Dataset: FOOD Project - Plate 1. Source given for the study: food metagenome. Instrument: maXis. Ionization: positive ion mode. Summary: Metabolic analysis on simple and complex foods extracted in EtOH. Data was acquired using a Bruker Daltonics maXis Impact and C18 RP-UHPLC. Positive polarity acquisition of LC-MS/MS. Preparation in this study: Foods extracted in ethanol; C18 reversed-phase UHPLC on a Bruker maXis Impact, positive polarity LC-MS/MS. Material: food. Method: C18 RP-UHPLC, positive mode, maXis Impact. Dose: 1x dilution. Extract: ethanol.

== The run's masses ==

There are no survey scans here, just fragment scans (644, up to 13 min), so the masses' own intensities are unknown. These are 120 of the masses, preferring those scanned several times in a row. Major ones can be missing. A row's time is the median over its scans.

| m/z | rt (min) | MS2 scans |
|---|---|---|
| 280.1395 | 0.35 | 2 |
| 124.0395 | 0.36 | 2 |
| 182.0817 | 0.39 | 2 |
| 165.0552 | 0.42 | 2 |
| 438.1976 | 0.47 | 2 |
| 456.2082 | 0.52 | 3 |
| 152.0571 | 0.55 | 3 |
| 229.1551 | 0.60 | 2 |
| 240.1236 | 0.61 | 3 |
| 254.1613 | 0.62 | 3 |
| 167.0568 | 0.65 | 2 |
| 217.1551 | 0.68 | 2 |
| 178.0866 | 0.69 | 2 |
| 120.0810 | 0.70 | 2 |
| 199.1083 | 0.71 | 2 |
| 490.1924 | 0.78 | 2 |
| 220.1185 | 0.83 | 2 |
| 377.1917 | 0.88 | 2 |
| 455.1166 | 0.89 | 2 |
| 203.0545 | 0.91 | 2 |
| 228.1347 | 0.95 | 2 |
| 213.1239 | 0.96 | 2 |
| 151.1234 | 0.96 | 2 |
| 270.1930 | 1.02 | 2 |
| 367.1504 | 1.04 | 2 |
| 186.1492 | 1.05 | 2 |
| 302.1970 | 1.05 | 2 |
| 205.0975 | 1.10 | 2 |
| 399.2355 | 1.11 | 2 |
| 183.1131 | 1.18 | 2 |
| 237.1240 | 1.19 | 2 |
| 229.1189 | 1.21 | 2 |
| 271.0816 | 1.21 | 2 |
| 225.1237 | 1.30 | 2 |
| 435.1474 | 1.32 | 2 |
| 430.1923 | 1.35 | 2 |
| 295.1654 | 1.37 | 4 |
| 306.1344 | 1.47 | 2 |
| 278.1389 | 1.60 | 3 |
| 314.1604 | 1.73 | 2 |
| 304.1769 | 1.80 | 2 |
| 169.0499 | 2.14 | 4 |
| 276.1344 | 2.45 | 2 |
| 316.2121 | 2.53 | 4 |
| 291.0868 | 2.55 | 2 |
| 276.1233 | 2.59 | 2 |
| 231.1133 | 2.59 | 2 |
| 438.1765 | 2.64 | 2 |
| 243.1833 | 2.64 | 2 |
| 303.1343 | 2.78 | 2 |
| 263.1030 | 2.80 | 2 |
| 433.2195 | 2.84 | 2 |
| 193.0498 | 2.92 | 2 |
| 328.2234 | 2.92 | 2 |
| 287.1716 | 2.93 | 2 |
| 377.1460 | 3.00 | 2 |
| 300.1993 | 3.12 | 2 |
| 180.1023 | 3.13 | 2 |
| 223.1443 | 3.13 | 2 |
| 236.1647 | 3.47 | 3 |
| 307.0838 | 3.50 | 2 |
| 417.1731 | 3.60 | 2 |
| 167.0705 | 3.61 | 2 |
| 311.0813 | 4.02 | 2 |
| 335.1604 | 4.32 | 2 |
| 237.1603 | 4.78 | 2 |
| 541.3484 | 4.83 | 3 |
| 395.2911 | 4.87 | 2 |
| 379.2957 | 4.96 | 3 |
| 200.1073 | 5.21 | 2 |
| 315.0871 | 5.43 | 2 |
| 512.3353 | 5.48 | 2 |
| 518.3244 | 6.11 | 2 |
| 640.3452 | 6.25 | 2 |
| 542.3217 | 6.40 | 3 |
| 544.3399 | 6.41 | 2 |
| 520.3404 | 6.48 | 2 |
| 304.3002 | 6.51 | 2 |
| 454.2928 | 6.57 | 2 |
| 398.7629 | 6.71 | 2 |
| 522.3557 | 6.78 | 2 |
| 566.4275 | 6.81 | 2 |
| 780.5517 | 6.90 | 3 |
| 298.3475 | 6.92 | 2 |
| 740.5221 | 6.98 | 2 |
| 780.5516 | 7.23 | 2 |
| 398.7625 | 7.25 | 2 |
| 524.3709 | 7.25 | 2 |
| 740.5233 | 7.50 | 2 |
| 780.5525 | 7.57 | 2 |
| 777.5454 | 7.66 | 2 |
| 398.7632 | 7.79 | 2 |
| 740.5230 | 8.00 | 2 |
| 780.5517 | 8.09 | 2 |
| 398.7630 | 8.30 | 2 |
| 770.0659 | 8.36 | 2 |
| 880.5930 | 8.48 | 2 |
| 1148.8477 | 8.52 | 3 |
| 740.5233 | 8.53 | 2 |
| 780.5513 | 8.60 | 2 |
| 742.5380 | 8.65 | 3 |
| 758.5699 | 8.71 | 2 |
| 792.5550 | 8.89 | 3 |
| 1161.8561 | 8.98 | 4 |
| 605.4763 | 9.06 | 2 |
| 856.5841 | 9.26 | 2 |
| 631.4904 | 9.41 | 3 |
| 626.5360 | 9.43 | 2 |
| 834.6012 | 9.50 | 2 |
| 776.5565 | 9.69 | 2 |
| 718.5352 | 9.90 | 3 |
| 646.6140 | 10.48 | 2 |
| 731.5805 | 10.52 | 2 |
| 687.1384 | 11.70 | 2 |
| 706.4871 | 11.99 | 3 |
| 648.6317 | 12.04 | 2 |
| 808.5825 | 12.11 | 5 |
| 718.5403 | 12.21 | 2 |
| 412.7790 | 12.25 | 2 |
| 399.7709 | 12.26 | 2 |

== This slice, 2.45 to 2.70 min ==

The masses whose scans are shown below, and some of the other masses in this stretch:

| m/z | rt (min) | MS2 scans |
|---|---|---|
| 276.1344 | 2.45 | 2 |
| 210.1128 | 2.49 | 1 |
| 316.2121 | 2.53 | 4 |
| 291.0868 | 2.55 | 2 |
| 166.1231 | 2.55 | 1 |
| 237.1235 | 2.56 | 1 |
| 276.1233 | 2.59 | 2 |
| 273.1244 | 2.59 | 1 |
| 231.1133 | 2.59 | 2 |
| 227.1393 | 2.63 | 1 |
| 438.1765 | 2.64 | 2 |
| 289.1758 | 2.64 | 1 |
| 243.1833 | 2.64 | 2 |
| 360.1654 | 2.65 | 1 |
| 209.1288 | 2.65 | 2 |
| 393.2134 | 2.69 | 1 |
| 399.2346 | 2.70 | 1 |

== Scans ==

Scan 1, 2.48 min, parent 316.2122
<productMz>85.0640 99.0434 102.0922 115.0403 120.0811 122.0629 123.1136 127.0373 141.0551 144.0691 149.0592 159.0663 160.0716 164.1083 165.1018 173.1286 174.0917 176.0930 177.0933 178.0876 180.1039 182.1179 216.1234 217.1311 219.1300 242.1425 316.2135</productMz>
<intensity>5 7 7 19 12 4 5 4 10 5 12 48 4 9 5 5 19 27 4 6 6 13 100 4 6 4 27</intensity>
Tentatively COC(=O)CCC(=O)OCCN1C(C)(C)CC(O)CC1(C)C (C16H29NO5, [M+H]+). A better scan would help confirm this.
Candidates for C16H29NO5 [M+H]+, with the chance of each:
  COC(=O)CCC(=O)OCCN1C(C)(C)CC(O)CC1(C)C, p=0.56
  C=C(CC(=O)OC)OOCCN1C(C)(C)CC(O)CC1(C)C, p=0.11
  not listed, p=0.33
Fragment ions:
  316.2135 = C16H30NO5+ (precursor)
  216.1234 = C10H18NO4+ loss of C6H12O
  182.1179 = C10H16NO2+ loss of C6H14O3
  159.0663 = C7H11O4+ loss of C9H19NO
  149.0592 = C9H9O2+
  141.0551 = C7H9O3+ loss of C9H21NO2
  120.0811 = C8H10N+
  102.0922 = C5H12NO+
  99.0434 = C5H7O2+
  85.0640 = C5H9O+

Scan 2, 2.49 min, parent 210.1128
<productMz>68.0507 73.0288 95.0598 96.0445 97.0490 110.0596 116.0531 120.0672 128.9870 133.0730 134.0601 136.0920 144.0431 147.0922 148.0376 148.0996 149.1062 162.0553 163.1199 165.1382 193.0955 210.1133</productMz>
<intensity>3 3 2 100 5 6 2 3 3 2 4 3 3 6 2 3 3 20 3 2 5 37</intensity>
C11H16NO3+; most likely C11H15NO3 as [M+H]+. No structure assigned.
Fragment ions:
  210.1133 = C11H16NO3+ (precursor)
  162.0553 = C9H8NO2+
  110.0596 = C6H8NO+ loss of C5H8O2
  96.0445 = C5H6NO+ loss of C6H10O2

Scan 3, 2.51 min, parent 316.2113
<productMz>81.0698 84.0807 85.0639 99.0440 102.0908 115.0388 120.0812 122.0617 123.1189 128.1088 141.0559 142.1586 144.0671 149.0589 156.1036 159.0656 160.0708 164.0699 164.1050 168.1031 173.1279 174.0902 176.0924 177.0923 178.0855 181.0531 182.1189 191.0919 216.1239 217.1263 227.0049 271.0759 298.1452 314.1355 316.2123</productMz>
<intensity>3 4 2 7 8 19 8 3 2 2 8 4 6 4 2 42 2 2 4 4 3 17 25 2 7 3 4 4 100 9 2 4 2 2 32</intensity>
Tentatively COC(=O)CCC(=O)OCCN1C(C)(C)CC(O)CC1(C)C (C16H29NO5, [M+H]+).
Candidates for C16H29NO5 [M+H]+, with the chance of each:
  COC(=O)CCC(=O)OCCN1C(C)(C)CC(O)CC1(C)C, p=0.62
  C=C(CC(=O)OC)OOCCN1C(C)(C)CC(O)CC1(C)C, p=0.06
  COC(=O)CCC(=O)OCCN1C(C)(C)CCC(O)C1(C)C, p=0.03
  not listed, p=0.29
Fragment ions:
  316.2123 = C16H30NO5+ (precursor)
  216.1239 = C10H18NO4+ loss of C6H12O
  191.0919 = C8H15O5+ loss of C8H15N
  176.0924 = C7H14NO4+ loss of C9H16O
  159.0656 = C7H11O4+ loss of C9H19NO
  149.0589 = C9H9O2+
  120.0812 = C8H10N+
  115.0388 = C5H7O3+
  102.0908 = C5H12NO+
  99.0440 = C5H7O2+
  84.0807 = C5H10N+

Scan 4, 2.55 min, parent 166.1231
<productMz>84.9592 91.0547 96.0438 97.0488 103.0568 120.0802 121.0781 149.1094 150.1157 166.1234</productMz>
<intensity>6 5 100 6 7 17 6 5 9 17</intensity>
The ion is C10H16NO+.
Fragment ions:
  166.1234 = C10H16NO+ (precursor)
  120.0802 = C8H10N+ loss of C2H6O
  96.0438 = C5H6NO+ loss of C5H10
  91.0547 = C7H7+ loss of C3H9NO

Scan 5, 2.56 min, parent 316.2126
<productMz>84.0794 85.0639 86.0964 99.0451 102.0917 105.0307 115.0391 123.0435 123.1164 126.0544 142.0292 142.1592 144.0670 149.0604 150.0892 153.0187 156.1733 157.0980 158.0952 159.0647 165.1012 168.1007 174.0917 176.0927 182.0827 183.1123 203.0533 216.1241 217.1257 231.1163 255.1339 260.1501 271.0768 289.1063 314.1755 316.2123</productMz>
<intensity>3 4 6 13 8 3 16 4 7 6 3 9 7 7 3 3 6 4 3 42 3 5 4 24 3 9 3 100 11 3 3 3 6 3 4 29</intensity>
Tentatively COC(=O)CCC(=O)OCCN1C(C)(C)CC(O)CC1(C)C (C16H29NO5, [M+H]+).
Candidates for C16H29NO5 [M+H]+, with the chance of each:
  COC(=O)CCC(=O)OCCN1C(C)(C)CC(O)CC1(C)C, p=0.61
  C=C(CC(=O)OC)OOCCN1C(C)(C)CC(O)CC1(C)C, p=0.06
  COC(=O)CCC(=O)OCCN1C(C)(C)CCC(O)C1(C)C, p=0.03
  not listed, p=0.30
Fragment ions:
  316.2123 = C16H30NO5+ (precursor)
  216.1241 = C10H18NO4+ loss of C6H12O
  176.0927 = C7H14NO4+ loss of C9H16O
  159.0647 = C7H11O4+ loss of C9H19NO
  149.0604 = C9H9O2+
  142.1592 = C9H20N+ loss of C7H10O5
  126.0544 = C6H8NO2+ loss of C10H22O3
  123.1164 = C9H15+ loss of C7H15NO5
  123.0435 = C7H7O2+
  115.0391 = C5H7O3+
  102.0917 = C5H12NO+
  99.0451 = C5H7O2+
  86.0964 = C5H12N+

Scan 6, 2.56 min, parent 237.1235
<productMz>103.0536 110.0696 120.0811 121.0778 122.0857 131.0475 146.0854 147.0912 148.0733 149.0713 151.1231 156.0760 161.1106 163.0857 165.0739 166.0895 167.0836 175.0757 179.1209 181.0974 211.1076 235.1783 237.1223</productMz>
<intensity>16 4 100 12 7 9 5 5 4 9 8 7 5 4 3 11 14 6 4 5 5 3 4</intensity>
C12H17N2O3+; most likely C12H16N2O3 as [M+H]+. No structure assigned.
Candidates for C12H16N2O3 [M+H]+, with the chance of each:
  beta-Ala-Phe, NCCC(=O)NC(Cc1ccccc1)C(=O)O, p=0.39
  Ala-phe, CC(N)C(=O)NC(Cc1ccccc1)C(=O)O, p=0.10
  not listed, p=0.51
Fragment ions:
  237.1223 = C12H17N2O3+ (precursor)
  211.1076 = C10H15N2O3+ loss of C2H2
  181.0974 = C9H13N2O2+ loss of C3H4O
  175.0757 = C11H11O2+ loss of CH6N2O
  151.1231 = C9H15N2+ loss of C3H2O3
  149.0713 = C8H9N2O+ loss of C4H8O2
  147.0912 = C9H11N2+ loss of C3H6O3
  120.0811 = C8H10N+ loss of C4H7NO3
  103.0536 = C8H7+ loss of C4H10N2O3

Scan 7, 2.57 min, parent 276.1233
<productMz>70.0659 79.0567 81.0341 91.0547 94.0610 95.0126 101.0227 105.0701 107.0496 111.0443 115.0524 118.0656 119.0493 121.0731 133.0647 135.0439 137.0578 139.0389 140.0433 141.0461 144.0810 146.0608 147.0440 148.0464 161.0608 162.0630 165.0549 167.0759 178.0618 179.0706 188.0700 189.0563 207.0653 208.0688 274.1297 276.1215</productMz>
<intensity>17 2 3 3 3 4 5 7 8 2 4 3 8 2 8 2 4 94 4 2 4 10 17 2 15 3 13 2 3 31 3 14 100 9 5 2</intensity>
Tentative composition C15H18NO4+.
Fragment ions:
  276.1215 = C15H18NO4+ (precursor)
  207.0653 = C11H11O4+ loss of C4H7N
  179.0706 = C10H11O3+ loss of C5H7NO
  165.0549 = C9H9O3+ loss of C6H9NO
  161.0608 = C10H9O2+ loss of C5H9NO2
  147.0440 = C9H7O2+ loss of C6H11NO2
  146.0608 = C9H8NO+ loss of C6H10O3
  144.0810 = C10H10N+ loss of C5H8O4
  139.0389 = C7H7O3+ loss of C8H11NO
  133.0647 = C9H9O+ loss of C6H9NO3
  119.0493 = C8H7O+ loss of C7H11NO3
  107.0496 = C7H7O+ loss of C8H11NO3
  105.0701 = C8H9+ loss of C7H9NO4
  101.0227 = C4H5O3+ loss of C11H13NO
  70.0659 = C4H8N+

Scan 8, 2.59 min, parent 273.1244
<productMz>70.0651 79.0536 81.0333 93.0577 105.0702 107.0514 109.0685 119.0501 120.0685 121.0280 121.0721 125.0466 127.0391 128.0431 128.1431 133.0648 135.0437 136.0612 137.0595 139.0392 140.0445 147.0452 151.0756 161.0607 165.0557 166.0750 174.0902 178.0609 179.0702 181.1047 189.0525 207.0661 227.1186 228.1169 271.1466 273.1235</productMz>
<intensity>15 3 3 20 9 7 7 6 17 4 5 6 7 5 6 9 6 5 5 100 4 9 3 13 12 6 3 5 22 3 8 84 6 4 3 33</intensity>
Small ions: 139.0392 C7H7O3+, 105.0702 C8H9+, 70.0651 C4H8N+. No confident formula. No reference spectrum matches.

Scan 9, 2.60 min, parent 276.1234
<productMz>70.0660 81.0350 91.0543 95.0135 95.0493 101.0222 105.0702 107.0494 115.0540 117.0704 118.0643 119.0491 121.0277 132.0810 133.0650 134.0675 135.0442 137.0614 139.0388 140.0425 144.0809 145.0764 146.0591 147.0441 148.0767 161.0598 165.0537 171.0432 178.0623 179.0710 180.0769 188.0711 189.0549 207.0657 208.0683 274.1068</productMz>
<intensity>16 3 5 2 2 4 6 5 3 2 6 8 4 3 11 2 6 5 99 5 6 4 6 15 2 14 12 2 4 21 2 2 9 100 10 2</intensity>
Tentative composition C15H18NO4+.
Fragment ions:
  207.0657 = C11H11O4+ loss of C4H7N
  189.0549 = C11H9O3+ loss of C4H9NO
  179.0710 = C10H11O3+ loss of C5H7NO
  161.0598 = C10H9O2+ loss of C5H9NO2
  147.0441 = C9H7O2+ loss of C6H11NO2
  144.0809 = C10H10N+ loss of C5H8O4
  139.0388 = C7H7O3+ loss of C8H11NO
  135.0442 = C8H7O2+ loss of C7H11NO2
  133.0650 = C9H9O+ loss of C6H9NO3
  119.0491 = C8H7O+ loss of C7H11NO3
  118.0643 = C8H8N+ loss of C7H10O4
  107.0494 = C7H7O+ loss of C8H11NO3
  105.0702 = C8H9+ loss of C7H9NO4
  91.0543 = C7H7+ loss of C8H11NO4
  70.0660 = C4H8N+

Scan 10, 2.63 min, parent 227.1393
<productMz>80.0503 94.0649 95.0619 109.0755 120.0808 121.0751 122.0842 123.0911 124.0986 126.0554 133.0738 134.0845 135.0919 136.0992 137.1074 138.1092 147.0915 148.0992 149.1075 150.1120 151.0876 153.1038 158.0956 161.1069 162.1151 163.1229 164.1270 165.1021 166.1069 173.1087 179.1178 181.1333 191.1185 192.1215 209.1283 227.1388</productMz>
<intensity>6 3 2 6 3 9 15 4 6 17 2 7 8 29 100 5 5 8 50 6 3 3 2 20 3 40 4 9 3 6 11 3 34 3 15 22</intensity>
C11H19N2O3+; most likely C11H18N2O3 as [M+H]+. No structure assigned.
Fragment ions:
  227.1388 = C11H19N2O3+ (precursor)
  209.1283 = C11H17N2O2+ loss of H2O
  191.1185 = C11H15N2O+ loss of 2 H2O
  179.1178 = C10H15N2O+ loss of CH4O2
  165.1021 = C9H13N2O+ loss of C2H6O2
  163.1229 = C10H15N2+ loss of CH2O2 + H2O
  161.1069 = C10H13N2+
  149.1075 = C9H13N2+ loss of C2H6O3
  147.0915 = C9H11N2+
  137.1074 = C8H13N2+ loss of C3H6O3
  136.0992 = C8H12N2+•
  135.0919 = C8H11N2+ loss of C3H8O3
  126.0554 = C6H8NO2+ loss of C5H11NO
  123.0911 = C7H11N2+ loss of C4H8O3
  122.0842 = C7H10N2+•
  109.0755 = C6H9N2+ loss of C5H10O3
  80.0503 = C5H6N+ loss of C6H13NO3

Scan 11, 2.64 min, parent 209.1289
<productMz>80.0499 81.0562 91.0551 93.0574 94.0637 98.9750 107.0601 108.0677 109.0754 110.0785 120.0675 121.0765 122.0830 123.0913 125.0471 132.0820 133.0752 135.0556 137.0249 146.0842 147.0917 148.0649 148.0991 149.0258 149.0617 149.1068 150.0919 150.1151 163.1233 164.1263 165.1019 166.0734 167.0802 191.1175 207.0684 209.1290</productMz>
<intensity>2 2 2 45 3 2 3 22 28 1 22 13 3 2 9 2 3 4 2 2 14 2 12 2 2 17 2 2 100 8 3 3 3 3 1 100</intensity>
Comes out with scan 10, and the two masses fit one molecule, C11H18N2O3, as [M+H]+ there and [M+H-H2O]+ here. The ion is then C11H17N2O2+.
Fragment ions:
  209.1290 = C11H17N2O2+ (precursor)
  163.1233 = C10H15N2+ loss of CH2O2
  149.1068 = C9H13N2+ loss of C2H4O2
  148.0991 = C9H12N2+•
  147.0917 = C9H11N2+ loss of C2H6O2
  121.0765 = C7H9N2+ loss of C4H8O2
  120.0675 = C7H8N2+•
  109.0754 = C6H9N2+ loss of C5H8O2
  108.0677 = C6H8N2+•
  93.0574 = C6H7N+•

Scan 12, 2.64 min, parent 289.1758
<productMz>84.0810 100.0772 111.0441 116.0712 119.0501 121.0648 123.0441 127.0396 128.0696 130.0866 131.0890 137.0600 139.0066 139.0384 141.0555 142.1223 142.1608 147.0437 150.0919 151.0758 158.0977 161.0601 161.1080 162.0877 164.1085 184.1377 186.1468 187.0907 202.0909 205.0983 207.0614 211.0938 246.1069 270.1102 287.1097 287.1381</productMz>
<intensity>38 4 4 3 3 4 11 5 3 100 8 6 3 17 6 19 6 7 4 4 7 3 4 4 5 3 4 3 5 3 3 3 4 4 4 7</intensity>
Tentative composition C13H25N2O5+.
Candidates for C13H24N2O5 [M+H]+, with the chance of each:
  7-[[(1S)-5-amino-1-carboxypentyl]amino]-7-oxoheptanoic acid, NCCCCC(NC(=O)CCCCCC(=O)O)C(=O)O (in silico), p=0.12
  not listed, p=0.88
Fragment ions:
  161.1080 = C10H13N2+
  147.0437 = C9H7O2+
  142.1223 = C8H16NO+ loss of C5H9NO4
  141.0555 = C7H9O3+ loss of C6H16N2O2
  139.0384 = C7H7O3+
  137.0600 = C8H9O2+
  130.0866 = C6H12NO2+ loss of C7H13NO3
  127.0396 = C6H7O3+ loss of C7H18N2O2
  123.0441 = C7H7O2+
  84.0810 = C5H10N+

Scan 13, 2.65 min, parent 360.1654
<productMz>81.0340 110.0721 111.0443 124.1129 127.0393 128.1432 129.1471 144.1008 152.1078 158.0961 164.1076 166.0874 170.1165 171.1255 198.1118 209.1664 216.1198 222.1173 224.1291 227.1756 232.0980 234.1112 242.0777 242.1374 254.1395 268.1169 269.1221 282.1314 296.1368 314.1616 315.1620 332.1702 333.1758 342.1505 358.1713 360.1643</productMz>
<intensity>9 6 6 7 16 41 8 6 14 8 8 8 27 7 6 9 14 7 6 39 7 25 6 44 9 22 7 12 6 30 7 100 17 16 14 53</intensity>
Tentative composition C16H26NO8+.
Fragment ions:
  360.1643 = C16H26NO8+ (precursor)
  332.1702 = C15H26NO7+ loss of CO
  314.1616 = C15H24NO6+ loss of CH2O2
  268.1169 = C13H18NO5+ loss of C3H8O3
  254.1395 = C13H20NO4+ loss of C3H6O4
  232.0980 = C13H14NO3+
  224.1291 = C12H18NO3+ loss of C4H8O5
  198.1118 = C10H16NO3+ loss of C6H10O5
  166.0874 = C9H12NO2+ loss of C7H14O6
  164.1076 = C10H14NO+ loss of C6H12O7
  158.0961 = C11H12N+
  152.1078 = C9H14NO+
  128.1432 = C8H18N+
  127.0393 = C6H7O3+
  124.1129 = C8H14N+
  111.0443 = C6H7O2+
  81.0340 = C5H5O+

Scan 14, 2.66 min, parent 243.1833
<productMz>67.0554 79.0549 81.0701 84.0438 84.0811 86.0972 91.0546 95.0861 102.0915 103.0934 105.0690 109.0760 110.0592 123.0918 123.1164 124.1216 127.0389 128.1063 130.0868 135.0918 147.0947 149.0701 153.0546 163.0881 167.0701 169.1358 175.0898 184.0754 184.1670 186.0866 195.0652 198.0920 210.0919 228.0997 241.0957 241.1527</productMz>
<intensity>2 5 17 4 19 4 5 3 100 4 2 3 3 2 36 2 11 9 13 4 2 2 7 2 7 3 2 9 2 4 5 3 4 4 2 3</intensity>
Small ions: 130.0868 C6H12NO2+, 123.1164 C9H15+, 102.0915 C5H12NO+, 91.0546 C7H7+, 84.0811 C5H10N+, 81.0701 C6H9+, 79.0549 C6H7+. No confident formula. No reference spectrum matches.

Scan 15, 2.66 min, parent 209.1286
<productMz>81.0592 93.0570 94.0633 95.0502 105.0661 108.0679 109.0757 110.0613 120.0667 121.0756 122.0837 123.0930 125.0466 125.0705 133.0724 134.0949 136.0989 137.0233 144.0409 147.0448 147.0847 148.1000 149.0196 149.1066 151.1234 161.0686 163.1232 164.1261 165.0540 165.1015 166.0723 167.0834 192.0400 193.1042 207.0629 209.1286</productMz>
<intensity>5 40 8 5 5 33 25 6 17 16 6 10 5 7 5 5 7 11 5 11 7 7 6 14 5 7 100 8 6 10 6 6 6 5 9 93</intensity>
Comes out with scan 10, and together they fit one molecule, C11H18N2O3, as [M+H]+ there and [M+H-H2O]+ here. The ion is then C11H17N2O2+.
Fragment ions:
  209.1286 = C11H17N2O2+ (precursor)
  165.1015 = C9H13N2O+ loss of C2H4O
  163.1232 = C10H15N2+ loss of CH2O2
  151.1234 = C9H15N2+ loss of C2H2O2
  149.1066 = C9H13N2+ loss of C2H4O2
  125.0705 = C6H9N2O+ loss of C5H8O
  121.0756 = C7H9N2+ loss of C4H8O2
  109.0757 = C6H9N2+ loss of C5H8O2
  108.0679 = C6H8N2+•
  105.0661 = C3H9N2O2+ loss of C8H8
  95.0502 = C6H7O+ loss of C5H10N2O
  93.0570 = C6H7N+•

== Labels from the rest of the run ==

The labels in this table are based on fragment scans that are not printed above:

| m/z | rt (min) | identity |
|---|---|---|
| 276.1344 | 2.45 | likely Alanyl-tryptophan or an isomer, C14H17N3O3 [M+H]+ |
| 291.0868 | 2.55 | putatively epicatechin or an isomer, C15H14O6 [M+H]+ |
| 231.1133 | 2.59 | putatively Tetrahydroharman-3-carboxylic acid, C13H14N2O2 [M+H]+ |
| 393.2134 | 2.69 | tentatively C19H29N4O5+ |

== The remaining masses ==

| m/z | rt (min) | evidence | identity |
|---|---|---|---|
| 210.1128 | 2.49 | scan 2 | probably C11H15NO3 [M+H]+ |
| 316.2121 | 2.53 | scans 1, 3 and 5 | tentatively COC(=O)CCC(=O)OCCN1C(C)(C)CC(O)CC1(C)C, C16H29NO5 [M+H]+, usually a lab contaminant |
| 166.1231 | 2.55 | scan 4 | C10H16NO+ |
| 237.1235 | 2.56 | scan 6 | probably C12H16N2O3 [M+H]+ |
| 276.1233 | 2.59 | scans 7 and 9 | tentatively C15H18NO4+ |
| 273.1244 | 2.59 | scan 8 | not assigned |
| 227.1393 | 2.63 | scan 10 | probably C11H18N2O3 [M+H]+ |
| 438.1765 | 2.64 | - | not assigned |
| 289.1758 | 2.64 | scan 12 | tentatively C13H25N2O5+ |
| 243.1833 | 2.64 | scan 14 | not assigned |
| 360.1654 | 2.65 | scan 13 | tentatively C16H26NO8+ |
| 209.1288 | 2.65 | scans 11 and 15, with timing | probably [M+H-H2O]+ of the molecule that gives 227.1393 (C11H18N2O3) |
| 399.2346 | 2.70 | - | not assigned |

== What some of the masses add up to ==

- At 2.63 min, 2 masses probably come from one molecule, C11H18N2O3: 227.1393 [M+H]+ and 209.1288 [M+H-H2O]+.